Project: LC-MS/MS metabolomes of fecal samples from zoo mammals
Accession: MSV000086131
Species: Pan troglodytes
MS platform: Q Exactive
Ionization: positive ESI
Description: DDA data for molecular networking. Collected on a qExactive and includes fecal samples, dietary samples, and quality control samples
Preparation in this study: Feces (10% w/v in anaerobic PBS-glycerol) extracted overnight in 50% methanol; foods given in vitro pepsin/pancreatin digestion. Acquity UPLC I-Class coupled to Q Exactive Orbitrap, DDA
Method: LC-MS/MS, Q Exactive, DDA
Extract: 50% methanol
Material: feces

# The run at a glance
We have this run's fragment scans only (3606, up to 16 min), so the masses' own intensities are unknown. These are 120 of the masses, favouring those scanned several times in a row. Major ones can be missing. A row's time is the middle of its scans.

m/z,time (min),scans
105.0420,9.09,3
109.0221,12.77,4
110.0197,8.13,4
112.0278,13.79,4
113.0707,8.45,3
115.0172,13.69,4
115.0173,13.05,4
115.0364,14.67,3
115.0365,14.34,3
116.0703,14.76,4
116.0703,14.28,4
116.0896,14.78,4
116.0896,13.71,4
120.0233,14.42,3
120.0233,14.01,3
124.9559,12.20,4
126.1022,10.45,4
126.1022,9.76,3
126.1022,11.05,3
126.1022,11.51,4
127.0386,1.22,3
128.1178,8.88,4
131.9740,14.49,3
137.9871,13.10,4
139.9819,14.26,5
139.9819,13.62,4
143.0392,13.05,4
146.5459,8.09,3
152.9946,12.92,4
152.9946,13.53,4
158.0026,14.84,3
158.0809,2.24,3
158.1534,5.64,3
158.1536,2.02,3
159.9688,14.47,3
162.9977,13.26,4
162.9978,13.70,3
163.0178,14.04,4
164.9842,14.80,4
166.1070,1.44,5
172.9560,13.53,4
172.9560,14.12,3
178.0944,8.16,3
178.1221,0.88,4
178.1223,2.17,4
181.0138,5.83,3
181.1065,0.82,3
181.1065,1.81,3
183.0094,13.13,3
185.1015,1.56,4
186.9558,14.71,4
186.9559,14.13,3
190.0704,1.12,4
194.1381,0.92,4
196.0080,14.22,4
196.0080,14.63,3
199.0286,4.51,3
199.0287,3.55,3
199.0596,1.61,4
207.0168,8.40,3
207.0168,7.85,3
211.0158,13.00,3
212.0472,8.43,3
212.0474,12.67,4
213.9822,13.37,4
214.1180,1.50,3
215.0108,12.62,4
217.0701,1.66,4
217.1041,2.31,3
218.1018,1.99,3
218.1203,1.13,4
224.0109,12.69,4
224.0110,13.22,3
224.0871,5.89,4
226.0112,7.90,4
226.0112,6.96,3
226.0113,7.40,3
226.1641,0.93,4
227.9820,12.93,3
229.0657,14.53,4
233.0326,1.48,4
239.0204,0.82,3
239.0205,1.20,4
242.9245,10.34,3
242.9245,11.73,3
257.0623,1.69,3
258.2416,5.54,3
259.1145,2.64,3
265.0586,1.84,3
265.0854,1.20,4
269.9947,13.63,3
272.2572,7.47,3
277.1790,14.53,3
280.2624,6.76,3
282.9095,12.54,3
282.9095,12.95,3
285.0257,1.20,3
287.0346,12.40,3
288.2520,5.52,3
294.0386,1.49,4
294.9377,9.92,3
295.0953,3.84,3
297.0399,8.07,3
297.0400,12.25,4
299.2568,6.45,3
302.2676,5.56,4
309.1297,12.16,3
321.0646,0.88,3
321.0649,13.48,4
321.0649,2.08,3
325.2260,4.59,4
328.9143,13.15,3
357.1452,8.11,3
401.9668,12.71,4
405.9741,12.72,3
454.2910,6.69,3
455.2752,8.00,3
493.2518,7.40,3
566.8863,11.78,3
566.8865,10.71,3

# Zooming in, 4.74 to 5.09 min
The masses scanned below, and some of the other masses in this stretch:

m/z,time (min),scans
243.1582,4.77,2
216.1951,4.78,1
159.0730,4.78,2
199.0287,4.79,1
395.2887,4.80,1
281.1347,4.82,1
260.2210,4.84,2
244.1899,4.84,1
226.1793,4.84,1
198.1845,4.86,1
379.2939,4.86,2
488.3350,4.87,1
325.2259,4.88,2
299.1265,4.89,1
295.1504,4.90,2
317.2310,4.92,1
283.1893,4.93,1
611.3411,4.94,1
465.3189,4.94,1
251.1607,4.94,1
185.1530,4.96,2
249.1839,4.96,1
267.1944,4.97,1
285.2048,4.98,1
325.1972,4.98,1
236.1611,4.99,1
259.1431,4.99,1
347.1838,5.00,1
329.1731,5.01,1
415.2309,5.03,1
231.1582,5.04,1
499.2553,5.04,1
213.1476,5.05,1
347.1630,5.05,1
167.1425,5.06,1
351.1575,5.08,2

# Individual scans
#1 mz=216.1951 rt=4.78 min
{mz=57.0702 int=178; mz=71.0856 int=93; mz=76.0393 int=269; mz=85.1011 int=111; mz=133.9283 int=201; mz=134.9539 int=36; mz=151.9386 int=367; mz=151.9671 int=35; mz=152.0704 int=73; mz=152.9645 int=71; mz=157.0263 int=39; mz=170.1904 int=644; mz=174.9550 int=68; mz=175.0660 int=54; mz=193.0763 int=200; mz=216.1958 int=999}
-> Ion C12H26NO2+, likely [M+H]+ of C12H25NO2; structure open.
Assigned peaks: m/z 216.1958 precursor; m/z 170.1904 C11H24N+ loss of CH2O2; m/z 85.1011 C6H13+; m/z 76.0393 C2H6NO2+; m/z 71.0856 C5H11+; m/z 57.0702 C4H9+

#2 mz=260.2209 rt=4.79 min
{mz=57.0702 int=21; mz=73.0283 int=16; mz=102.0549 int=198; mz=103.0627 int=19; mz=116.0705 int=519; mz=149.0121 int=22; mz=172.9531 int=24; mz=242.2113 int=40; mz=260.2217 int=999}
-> Ion C14H30NO3+, likely [M+H]+ of C14H29NO3; structure open.
Assigned peaks: m/z 260.2217 precursor; m/z 242.2113 C14H28NO2+ loss of H2O; m/z 116.0705 C5H10NO2+; m/z 102.0549 C4H8NO2+

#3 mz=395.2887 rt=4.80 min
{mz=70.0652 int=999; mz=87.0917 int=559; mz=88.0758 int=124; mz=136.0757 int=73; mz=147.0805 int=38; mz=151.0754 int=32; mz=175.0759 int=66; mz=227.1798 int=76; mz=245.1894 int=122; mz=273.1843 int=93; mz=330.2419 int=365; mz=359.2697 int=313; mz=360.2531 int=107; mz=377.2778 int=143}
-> Ion C22H39N2O4+, likely [M+H]+ of C22H38N2O4; structure open.
Assigned peaks: m/z 360.2531 C22H34NO3+ loss of H2O + NH3; m/z 359.2697 C22H35N2O2+ loss of 2 H2O; m/z 330.2419 C21H32NO2+; m/z 245.1894 C17H25O+; m/z 175.0759 C11H11O2+; m/z 136.0757 C8H10NO+; m/z 88.0758 C4H10NO+; m/z 87.0917 C4H11N2+; m/z 70.0652 C4H8N+

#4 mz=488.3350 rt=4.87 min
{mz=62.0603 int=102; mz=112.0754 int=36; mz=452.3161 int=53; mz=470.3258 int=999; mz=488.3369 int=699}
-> Ion formula C29H46NO5+; adduct and structure open.
Assigned peaks: m/z 488.3369 precursor; m/z 470.3258 C29H44NO4+ loss of H2O; m/z 452.3161 C29H42NO3+ loss of 2 H2O; m/z 62.0603 C2H8NO+

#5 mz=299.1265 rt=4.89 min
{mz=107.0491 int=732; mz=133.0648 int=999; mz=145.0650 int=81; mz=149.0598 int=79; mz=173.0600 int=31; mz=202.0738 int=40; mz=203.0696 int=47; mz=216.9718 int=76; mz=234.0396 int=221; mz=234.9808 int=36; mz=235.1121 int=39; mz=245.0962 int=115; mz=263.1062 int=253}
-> Neutral formula C18H18O4 ([M+H]+); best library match Enterolactone, SMILES O=C1OCC(Cc2cccc(O)c2)C1Cc1cccc(O)c1.
Assigned peaks: m/z 263.1062 C18H15O2+ loss of 2 H2O; m/z 245.0962 C18H13O+ loss of 3 H2O; m/z 235.1121 C17H15O+ loss of CH2O2 + H2O; m/z 149.0598 C9H9O2+; m/z 145.0650 C10H9O+; m/z 133.0648 C9H9O+; m/z 107.0491 C7H7O+ (piece *Cc1cccc(O)c1)

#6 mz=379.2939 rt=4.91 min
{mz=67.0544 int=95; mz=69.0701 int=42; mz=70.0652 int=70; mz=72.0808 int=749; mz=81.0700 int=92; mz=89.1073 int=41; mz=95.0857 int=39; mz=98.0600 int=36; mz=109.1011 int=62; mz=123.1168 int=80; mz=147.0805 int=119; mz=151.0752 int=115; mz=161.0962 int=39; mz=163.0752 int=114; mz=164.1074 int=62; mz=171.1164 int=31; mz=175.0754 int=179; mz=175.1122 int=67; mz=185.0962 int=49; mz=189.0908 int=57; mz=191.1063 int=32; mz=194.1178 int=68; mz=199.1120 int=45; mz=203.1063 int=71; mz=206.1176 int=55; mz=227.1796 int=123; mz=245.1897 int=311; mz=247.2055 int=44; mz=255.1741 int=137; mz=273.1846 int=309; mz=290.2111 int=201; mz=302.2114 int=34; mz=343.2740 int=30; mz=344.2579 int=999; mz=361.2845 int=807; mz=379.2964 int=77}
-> Ion C22H39N2O3+, likely [M+H]+ of C22H38N2O3; structure open.
Assigned peaks: m/z 379.2964 precursor; m/z 361.2845 C22H37N2O2+ loss of H2O; m/z 344.2579 C22H34NO2+ loss of H2O + NH3; m/z 290.2111 C18H28NO2+ loss of C4H11NO; m/z 247.2055 C17H27O+; m/z 245.1897 C17H25O+; m/z 206.1176 C12H16NO2+; m/z 203.1063 C13H15O2+; m/z 199.1120 C14H15O+; m/z 194.1178 C11H16NO2+; m/z 189.0908 C12H13O2+; m/z 185.0962 C13H13O+; m/z 175.1122 C12H15O+; m/z 175.0754 C11H11O2+; m/z 164.1074 C10H14NO+; m/z 163.0752 C10H11O2+; m/z 151.0752 C9H11O2+; m/z 147.0805 C10H11O+; m/z 123.1168 C9H15+; m/z 109.1011 C8H13+; m/z 89.1073 C4H13N2+; m/z 81.0700 C6H9+; m/z 72.0808 C4H10N+; m/z 70.0652 C4H8N+; m/z 69.0701 C5H9+; m/z 67.0544 C5H7+

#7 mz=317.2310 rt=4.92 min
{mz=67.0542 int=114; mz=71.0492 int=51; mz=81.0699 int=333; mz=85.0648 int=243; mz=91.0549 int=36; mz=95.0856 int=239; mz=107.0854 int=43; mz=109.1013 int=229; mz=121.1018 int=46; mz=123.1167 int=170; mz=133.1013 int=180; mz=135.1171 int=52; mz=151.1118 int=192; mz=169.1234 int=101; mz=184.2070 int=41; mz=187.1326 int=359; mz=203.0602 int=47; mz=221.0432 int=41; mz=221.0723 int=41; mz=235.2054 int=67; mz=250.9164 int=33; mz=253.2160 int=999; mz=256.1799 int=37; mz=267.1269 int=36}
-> Ion C17H33O5+, likely [M+H]+ of C17H32O5; structure open. Likely class: Fatty Acyls.
Assigned peaks: m/z 253.2160 C16H29O2+ loss of CH2O2 + H2O; m/z 235.2054 C16H27O+; m/z 187.1326 C10H19O3+; m/z 151.1118 C10H15O+; m/z 135.1171 C10H15+; m/z 133.1013 C10H13+; m/z 123.1167 C9H15+; m/z 121.1018 C9H13+; m/z 109.1013 C8H13+; m/z 107.0854 C8H11+; m/z 95.0856 C7H11+; m/z 85.0648 C5H9O+; m/z 81.0699 C6H9+; m/z 71.0492 C4H7O+; m/z 67.0542 C5H7+

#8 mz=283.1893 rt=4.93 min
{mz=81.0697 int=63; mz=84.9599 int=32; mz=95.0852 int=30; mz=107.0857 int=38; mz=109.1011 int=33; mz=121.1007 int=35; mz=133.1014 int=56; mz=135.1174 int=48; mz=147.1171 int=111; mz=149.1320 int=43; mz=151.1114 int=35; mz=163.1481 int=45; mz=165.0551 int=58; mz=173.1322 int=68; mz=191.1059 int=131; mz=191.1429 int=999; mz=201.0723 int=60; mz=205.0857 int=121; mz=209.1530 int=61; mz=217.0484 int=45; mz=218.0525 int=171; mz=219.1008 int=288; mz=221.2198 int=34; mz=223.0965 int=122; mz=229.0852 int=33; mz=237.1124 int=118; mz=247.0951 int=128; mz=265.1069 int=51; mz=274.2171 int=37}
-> Ion formula C16H27O4+; adduct and structure open. This ion alone may not settle the call.
Assigned peaks: m/z 209.1530 C13H21O2+ loss of C3H6O2; m/z 191.1429 C13H19O+ loss of C3H8O3; m/z 173.1322 C13H17+; m/z 163.1481 C12H19+; m/z 149.1320 C11H17+; m/z 147.1171 C11H15+; m/z 135.1174 C10H15+; m/z 133.1014 C10H13+; m/z 81.0697 C6H9+

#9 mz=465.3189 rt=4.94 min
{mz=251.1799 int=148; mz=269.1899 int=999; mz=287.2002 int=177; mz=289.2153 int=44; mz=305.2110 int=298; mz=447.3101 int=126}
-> Ion C27H45O6+, likely [M+H]+ of C27H44O6; structure open. Some main peaks are unassigned, so the spectrum may be mixed.

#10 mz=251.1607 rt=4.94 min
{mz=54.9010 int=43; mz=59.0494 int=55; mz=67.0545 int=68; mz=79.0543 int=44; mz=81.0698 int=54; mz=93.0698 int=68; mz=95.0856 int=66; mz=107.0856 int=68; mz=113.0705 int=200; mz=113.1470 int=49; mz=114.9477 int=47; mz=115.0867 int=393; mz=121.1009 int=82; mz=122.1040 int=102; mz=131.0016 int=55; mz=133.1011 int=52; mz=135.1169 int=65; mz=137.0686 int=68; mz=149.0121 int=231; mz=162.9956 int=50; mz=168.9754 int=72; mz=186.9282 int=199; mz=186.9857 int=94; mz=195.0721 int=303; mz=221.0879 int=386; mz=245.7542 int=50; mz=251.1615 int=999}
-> By mass alone: 115.0867 C5H11N2O+, 95.0856 C7H11+, 81.0698 C6H9+, 67.0545 C5H7+, 59.0494 C3H7O+.

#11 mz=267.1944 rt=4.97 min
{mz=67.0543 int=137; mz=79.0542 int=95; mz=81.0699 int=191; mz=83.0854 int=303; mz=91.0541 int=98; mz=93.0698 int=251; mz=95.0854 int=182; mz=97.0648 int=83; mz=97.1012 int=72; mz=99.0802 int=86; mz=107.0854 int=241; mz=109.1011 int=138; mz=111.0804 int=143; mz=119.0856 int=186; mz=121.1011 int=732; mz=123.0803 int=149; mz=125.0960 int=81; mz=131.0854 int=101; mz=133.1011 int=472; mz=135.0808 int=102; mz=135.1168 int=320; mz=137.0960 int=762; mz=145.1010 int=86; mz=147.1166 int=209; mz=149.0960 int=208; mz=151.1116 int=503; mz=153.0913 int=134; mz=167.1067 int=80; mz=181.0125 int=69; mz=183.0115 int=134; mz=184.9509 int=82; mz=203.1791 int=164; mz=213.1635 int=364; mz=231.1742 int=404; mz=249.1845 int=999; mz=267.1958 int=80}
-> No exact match. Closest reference: FA 18:2;O3 ([M+H-2H2O]+ 293.2111), shifted by -26.0157 (-C2H2). That gives C16H27O3+. The scaffold is a hypothesis.
Assigned peaks: m/z 267.1958 precursor; m/z 249.1845 C16H25O2+ loss of H2O; m/z 231.1742 C16H23O+ loss of 2 H2O; m/z 213.1635 C16H21+ loss of 3 H2O; m/z 203.1791 C15H23+ loss of CH2O2 + H2O; m/z 151.1116 C10H15O+; m/z 149.0960 C10H13O+; m/z 147.1166 C11H15+; m/z 145.1010 C11H13+; m/z 137.0960 C9H13O+; m/z 135.1168 C10H15+; m/z 135.0808 C9H11O+; m/z 133.1011 C10H13+; m/z 131.0854 C10H11+; m/z 125.0960 C8H13O+; m/z 123.0803 C8H11O+; m/z 121.1011 C9H13+; m/z 119.0856 C9H11+; m/z 111.0804 C7H11O+; m/z 109.1011 C8H13+; m/z 107.0854 C8H11+; m/z 99.0802 C6H11O+; m/z 97.1012 C7H13+; m/z 97.0648 C6H9O+; m/z 95.0854 C7H11+; m/z 93.0698 C7H9+; m/z 91.0541 C7H7+; m/z 83.0854 C6H11+; m/z 81.0699 C6H9+; m/z 79.0542 C6H7+; m/z 67.0543 C5H7+

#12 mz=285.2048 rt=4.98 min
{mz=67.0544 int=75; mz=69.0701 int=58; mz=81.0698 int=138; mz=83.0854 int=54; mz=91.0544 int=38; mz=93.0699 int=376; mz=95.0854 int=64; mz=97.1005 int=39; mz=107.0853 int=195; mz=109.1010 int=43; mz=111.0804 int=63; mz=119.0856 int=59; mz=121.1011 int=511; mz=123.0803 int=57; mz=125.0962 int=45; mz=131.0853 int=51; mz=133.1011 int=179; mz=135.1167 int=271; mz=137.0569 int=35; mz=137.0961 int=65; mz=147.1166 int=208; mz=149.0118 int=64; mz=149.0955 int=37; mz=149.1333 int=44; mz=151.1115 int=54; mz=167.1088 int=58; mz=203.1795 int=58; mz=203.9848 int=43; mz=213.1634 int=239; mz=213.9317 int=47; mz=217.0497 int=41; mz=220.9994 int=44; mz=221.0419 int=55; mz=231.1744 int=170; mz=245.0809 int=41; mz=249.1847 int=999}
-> Ion formula C16H29O4+; adduct and structure open.
Assigned peaks: m/z 249.1847 C16H25O2+ loss of 2 H2O; m/z 231.1744 C16H23O+ loss of 3 H2O; m/z 213.1634 C16H21+; m/z 203.1795 C15H23+; m/z 151.1115 C10H15O+; m/z 149.1333 C11H17+; m/z 147.1166 C11H15+; m/z 137.0961 C9H13O+; m/z 135.1167 C10H15+; m/z 133.1011 C10H13+; m/z 131.0853 C10H11+; m/z 125.0962 C8H13O+; m/z 123.0803 C8H11O+; m/z 121.1011 C9H13+; m/z 119.0856 C9H11+; m/z 111.0804 C7H11O+; m/z 109.1010 C8H13+; m/z 107.0853 C8H11+; m/z 95.0854 C7H11+; m/z 93.0699 C7H9+; m/z 83.0854 C6H11+; m/z 81.0698 C6H9+; m/z 69.0701 C5H9+; m/z 67.0544 C5H7+

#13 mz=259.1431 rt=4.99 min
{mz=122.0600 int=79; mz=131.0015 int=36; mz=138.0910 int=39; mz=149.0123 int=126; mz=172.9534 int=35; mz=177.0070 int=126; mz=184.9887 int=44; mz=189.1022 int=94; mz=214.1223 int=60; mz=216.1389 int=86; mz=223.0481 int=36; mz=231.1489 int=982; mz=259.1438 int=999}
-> Best ion formula, uncertain: C15H19N2O2+.
Assigned peaks: m/z 259.1438 precursor; m/z 231.1489 C14H19N2O+ loss of CO; m/z 216.1389 C14H18NO+ loss of HNCO; m/z 214.1223 C14H16NO+ loss of CH3NO; m/z 189.1022 C11H13N2O+ loss of C4H6O; m/z 122.0600 C7H8NO+

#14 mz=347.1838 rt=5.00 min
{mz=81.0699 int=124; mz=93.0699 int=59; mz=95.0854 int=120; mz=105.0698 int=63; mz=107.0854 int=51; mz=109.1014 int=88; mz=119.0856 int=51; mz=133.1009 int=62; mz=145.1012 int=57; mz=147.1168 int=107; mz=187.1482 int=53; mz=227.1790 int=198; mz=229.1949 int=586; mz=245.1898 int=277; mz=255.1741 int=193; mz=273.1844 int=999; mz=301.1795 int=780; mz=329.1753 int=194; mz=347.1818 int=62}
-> Ion formula C20H27O5+; adduct and structure open.
Assigned peaks: m/z 347.1818 precursor; m/z 329.1753 C20H25O4+ loss of H2O; m/z 301.1795 C19H25O3+ loss of CH2O2; m/z 273.1844 C18H25O2+ loss of C2H2O3; m/z 255.1741 C18H23O+ loss of C2H4O4; m/z 245.1898 C17H25O+; m/z 229.1949 C17H25+; m/z 227.1790 C17H23+; m/z 187.1482 C14H19+; m/z 147.1168 C11H15+; m/z 145.1012 C11H13+; m/z 133.1009 C10H13+; m/z 119.0856 C9H11+; m/z 109.1014 C8H13+; m/z 107.0854 C8H11+; m/z 105.0698 C8H9+; m/z 95.0854 C7H11+; m/z 93.0699 C7H9+; m/z 81.0699 C6H9+

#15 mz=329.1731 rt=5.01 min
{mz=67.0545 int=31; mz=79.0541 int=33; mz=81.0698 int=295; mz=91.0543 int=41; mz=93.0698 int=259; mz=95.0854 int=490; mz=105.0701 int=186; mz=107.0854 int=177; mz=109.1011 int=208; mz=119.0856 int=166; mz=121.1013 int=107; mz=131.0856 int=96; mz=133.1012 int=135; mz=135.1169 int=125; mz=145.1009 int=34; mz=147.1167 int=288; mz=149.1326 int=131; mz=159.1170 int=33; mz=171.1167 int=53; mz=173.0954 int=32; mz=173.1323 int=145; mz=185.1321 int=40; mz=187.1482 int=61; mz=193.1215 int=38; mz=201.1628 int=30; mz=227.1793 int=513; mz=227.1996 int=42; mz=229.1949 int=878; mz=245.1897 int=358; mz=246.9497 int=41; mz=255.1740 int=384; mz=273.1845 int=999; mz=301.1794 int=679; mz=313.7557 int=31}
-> Ion formula C20H25O4+; adduct and structure open.
Assigned peaks: m/z 301.1794 C19H25O3+ loss of CO; m/z 273.1845 C18H25O2+ loss of C2O2; m/z 255.1740 C18H23O+ loss of C2H2O3; m/z 245.1897 C17H25O+ loss of C3O3; m/z 229.1949 C17H25+ loss of C3O4; m/z 227.1793 C17H23+; m/z 187.1482 C14H19+; m/z 173.1323 C13H17+; m/z 171.1167 C13H15+; m/z 149.1326 C11H17+; m/z 147.1167 C11H15+; m/z 135.1169 C10H15+; m/z 133.1012 C10H13+; m/z 131.0856 C10H11+; m/z 121.1013 C9H13+; m/z 119.0856 C9H11+; m/z 109.1011 C8H13+; m/z 107.0854 C8H11+; m/z 105.0701 C8H9+; m/z 95.0854 C7H11+; m/z 93.0698 C7H9+; m/z 91.0543 C7H7+; m/z 81.0698 C6H9+

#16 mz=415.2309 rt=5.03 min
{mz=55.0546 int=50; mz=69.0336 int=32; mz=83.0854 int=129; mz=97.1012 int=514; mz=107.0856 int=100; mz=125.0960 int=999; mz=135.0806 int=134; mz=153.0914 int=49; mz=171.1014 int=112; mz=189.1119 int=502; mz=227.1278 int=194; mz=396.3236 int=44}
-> Ion formula C21H35O8+; adduct and structure open.
Assigned peaks: m/z 227.1278 C12H19O4+; m/z 189.1119 C9H17O4+; m/z 171.1014 C9H15O3+; m/z 153.0914 C9H13O2+; m/z 135.0806 C9H11O+; m/z 125.0960 C8H13O+; m/z 107.0856 C8H11+; m/z 97.1012 C7H13+; m/z 83.0854 C6H11+; m/z 55.0546 C4H7+

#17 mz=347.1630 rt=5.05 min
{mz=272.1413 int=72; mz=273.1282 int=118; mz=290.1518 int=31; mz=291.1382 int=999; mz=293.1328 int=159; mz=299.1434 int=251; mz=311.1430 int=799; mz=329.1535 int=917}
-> Precursor ion composition C23H23O3+; no structure assigned.
Assigned peaks: m/z 329.1535 C23H21O2+ loss of H2O; m/z 311.1430 C23H19O+ loss of 2 H2O; m/z 299.1434 C22H19O+ loss of CH4O2; m/z 293.1328 C23H17+ loss of 3 H2O; m/z 291.1382 C20H19O2+ loss of C3H4O; m/z 273.1282 C20H17O+ loss of C3H6O2

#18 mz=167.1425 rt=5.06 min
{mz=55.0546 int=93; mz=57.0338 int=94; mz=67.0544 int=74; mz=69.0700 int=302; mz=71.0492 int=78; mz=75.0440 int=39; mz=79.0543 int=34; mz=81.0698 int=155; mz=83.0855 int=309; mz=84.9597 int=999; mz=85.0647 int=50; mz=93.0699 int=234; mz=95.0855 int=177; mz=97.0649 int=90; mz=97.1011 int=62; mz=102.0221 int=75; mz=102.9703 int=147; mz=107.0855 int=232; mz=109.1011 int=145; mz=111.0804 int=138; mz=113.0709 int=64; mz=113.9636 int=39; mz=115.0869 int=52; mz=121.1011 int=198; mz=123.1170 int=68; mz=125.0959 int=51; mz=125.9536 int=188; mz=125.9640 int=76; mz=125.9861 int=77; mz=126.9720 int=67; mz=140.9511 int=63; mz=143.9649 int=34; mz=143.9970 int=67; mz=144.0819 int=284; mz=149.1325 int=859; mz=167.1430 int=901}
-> Ion formula C11H19O+; adduct and structure open.
Assigned peaks: m/z 167.1430 precursor; m/z 149.1325 C11H17+ loss of H2O; m/z 125.0959 C8H13O+ loss of C3H6; m/z 123.1170 C9H15+ loss of C2H4O; m/z 121.1011 C9H13+ loss of C2H6O; m/z 111.0804 C7H11O+ loss of C4H8; m/z 109.1011 C8H13+ loss of C3H6O; m/z 107.0855 C8H11+ loss of C3H8O; m/z 97.1011 C7H13+ loss of C4H6O; m/z 97.0649 C6H9O+ loss of C5H10; m/z 95.0855 C7H11+ loss of C4H8O; m/z 93.0699 C7H9+ loss of C4H10O; m/z 85.0647 C5H9O+ loss of C6H10; m/z 83.0855 C6H11+ loss of C5H8O; m/z 81.0698 C6H9+ loss of C5H10O; m/z 71.0492 C4H7O+ loss of C7H12; m/z 69.0700 C5H9+ loss of C6H10O; m/z 67.0544 C5H7+; m/z 57.0338 C3H5O+; m/z 55.0546 C4H7+

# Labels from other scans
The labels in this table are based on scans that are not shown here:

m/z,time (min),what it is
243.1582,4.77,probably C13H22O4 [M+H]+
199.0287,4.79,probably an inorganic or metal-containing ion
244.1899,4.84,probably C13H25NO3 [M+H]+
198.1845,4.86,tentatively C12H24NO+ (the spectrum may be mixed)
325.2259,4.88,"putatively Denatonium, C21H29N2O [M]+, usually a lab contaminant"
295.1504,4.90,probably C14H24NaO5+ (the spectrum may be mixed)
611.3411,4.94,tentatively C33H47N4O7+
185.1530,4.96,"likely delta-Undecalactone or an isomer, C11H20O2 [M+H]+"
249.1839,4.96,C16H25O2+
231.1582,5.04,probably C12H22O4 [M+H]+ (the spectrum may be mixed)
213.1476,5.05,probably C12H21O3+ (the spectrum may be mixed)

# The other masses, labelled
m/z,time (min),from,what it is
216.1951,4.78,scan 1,probably C12H25NO2 [M+H]+
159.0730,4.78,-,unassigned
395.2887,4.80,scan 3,probably C22H38N2O4 [M+H]+
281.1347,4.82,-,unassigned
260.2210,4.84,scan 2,probably C14H29NO3 [M+H]+
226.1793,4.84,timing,probably [M+H-H2O]+ of the molecule that gives 244.1899 (C13H25NO3)
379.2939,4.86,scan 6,probably C22H38N2O3 [M+H]+
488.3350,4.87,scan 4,C29H46NO5+
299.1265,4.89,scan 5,"putatively Enterolactone, C18H18O4 [M+H]+"
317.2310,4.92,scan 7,probably C17H32O5 [M+H]+
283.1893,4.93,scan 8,probably C16H27O4+
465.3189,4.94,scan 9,probably C27H44O6 [M+H]+ (the spectrum may be mixed)
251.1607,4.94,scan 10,unassigned
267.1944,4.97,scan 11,C16H27O3+
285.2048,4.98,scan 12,C16H29O4+
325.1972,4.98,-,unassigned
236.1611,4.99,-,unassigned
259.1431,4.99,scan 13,tentatively C15H19N2O2+
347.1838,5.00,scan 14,C20H27O5+
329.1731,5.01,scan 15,C20H25O4+
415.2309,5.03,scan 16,C21H35O8+
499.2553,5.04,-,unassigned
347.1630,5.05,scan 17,C23H23O3+
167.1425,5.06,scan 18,C11H19O+
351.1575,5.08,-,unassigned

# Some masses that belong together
- At 4.84 min, 2 masses probably come from one molecule, C13H25NO3: 244.1899 [M+H]+ and 226.1793 [M+H-H2O]+.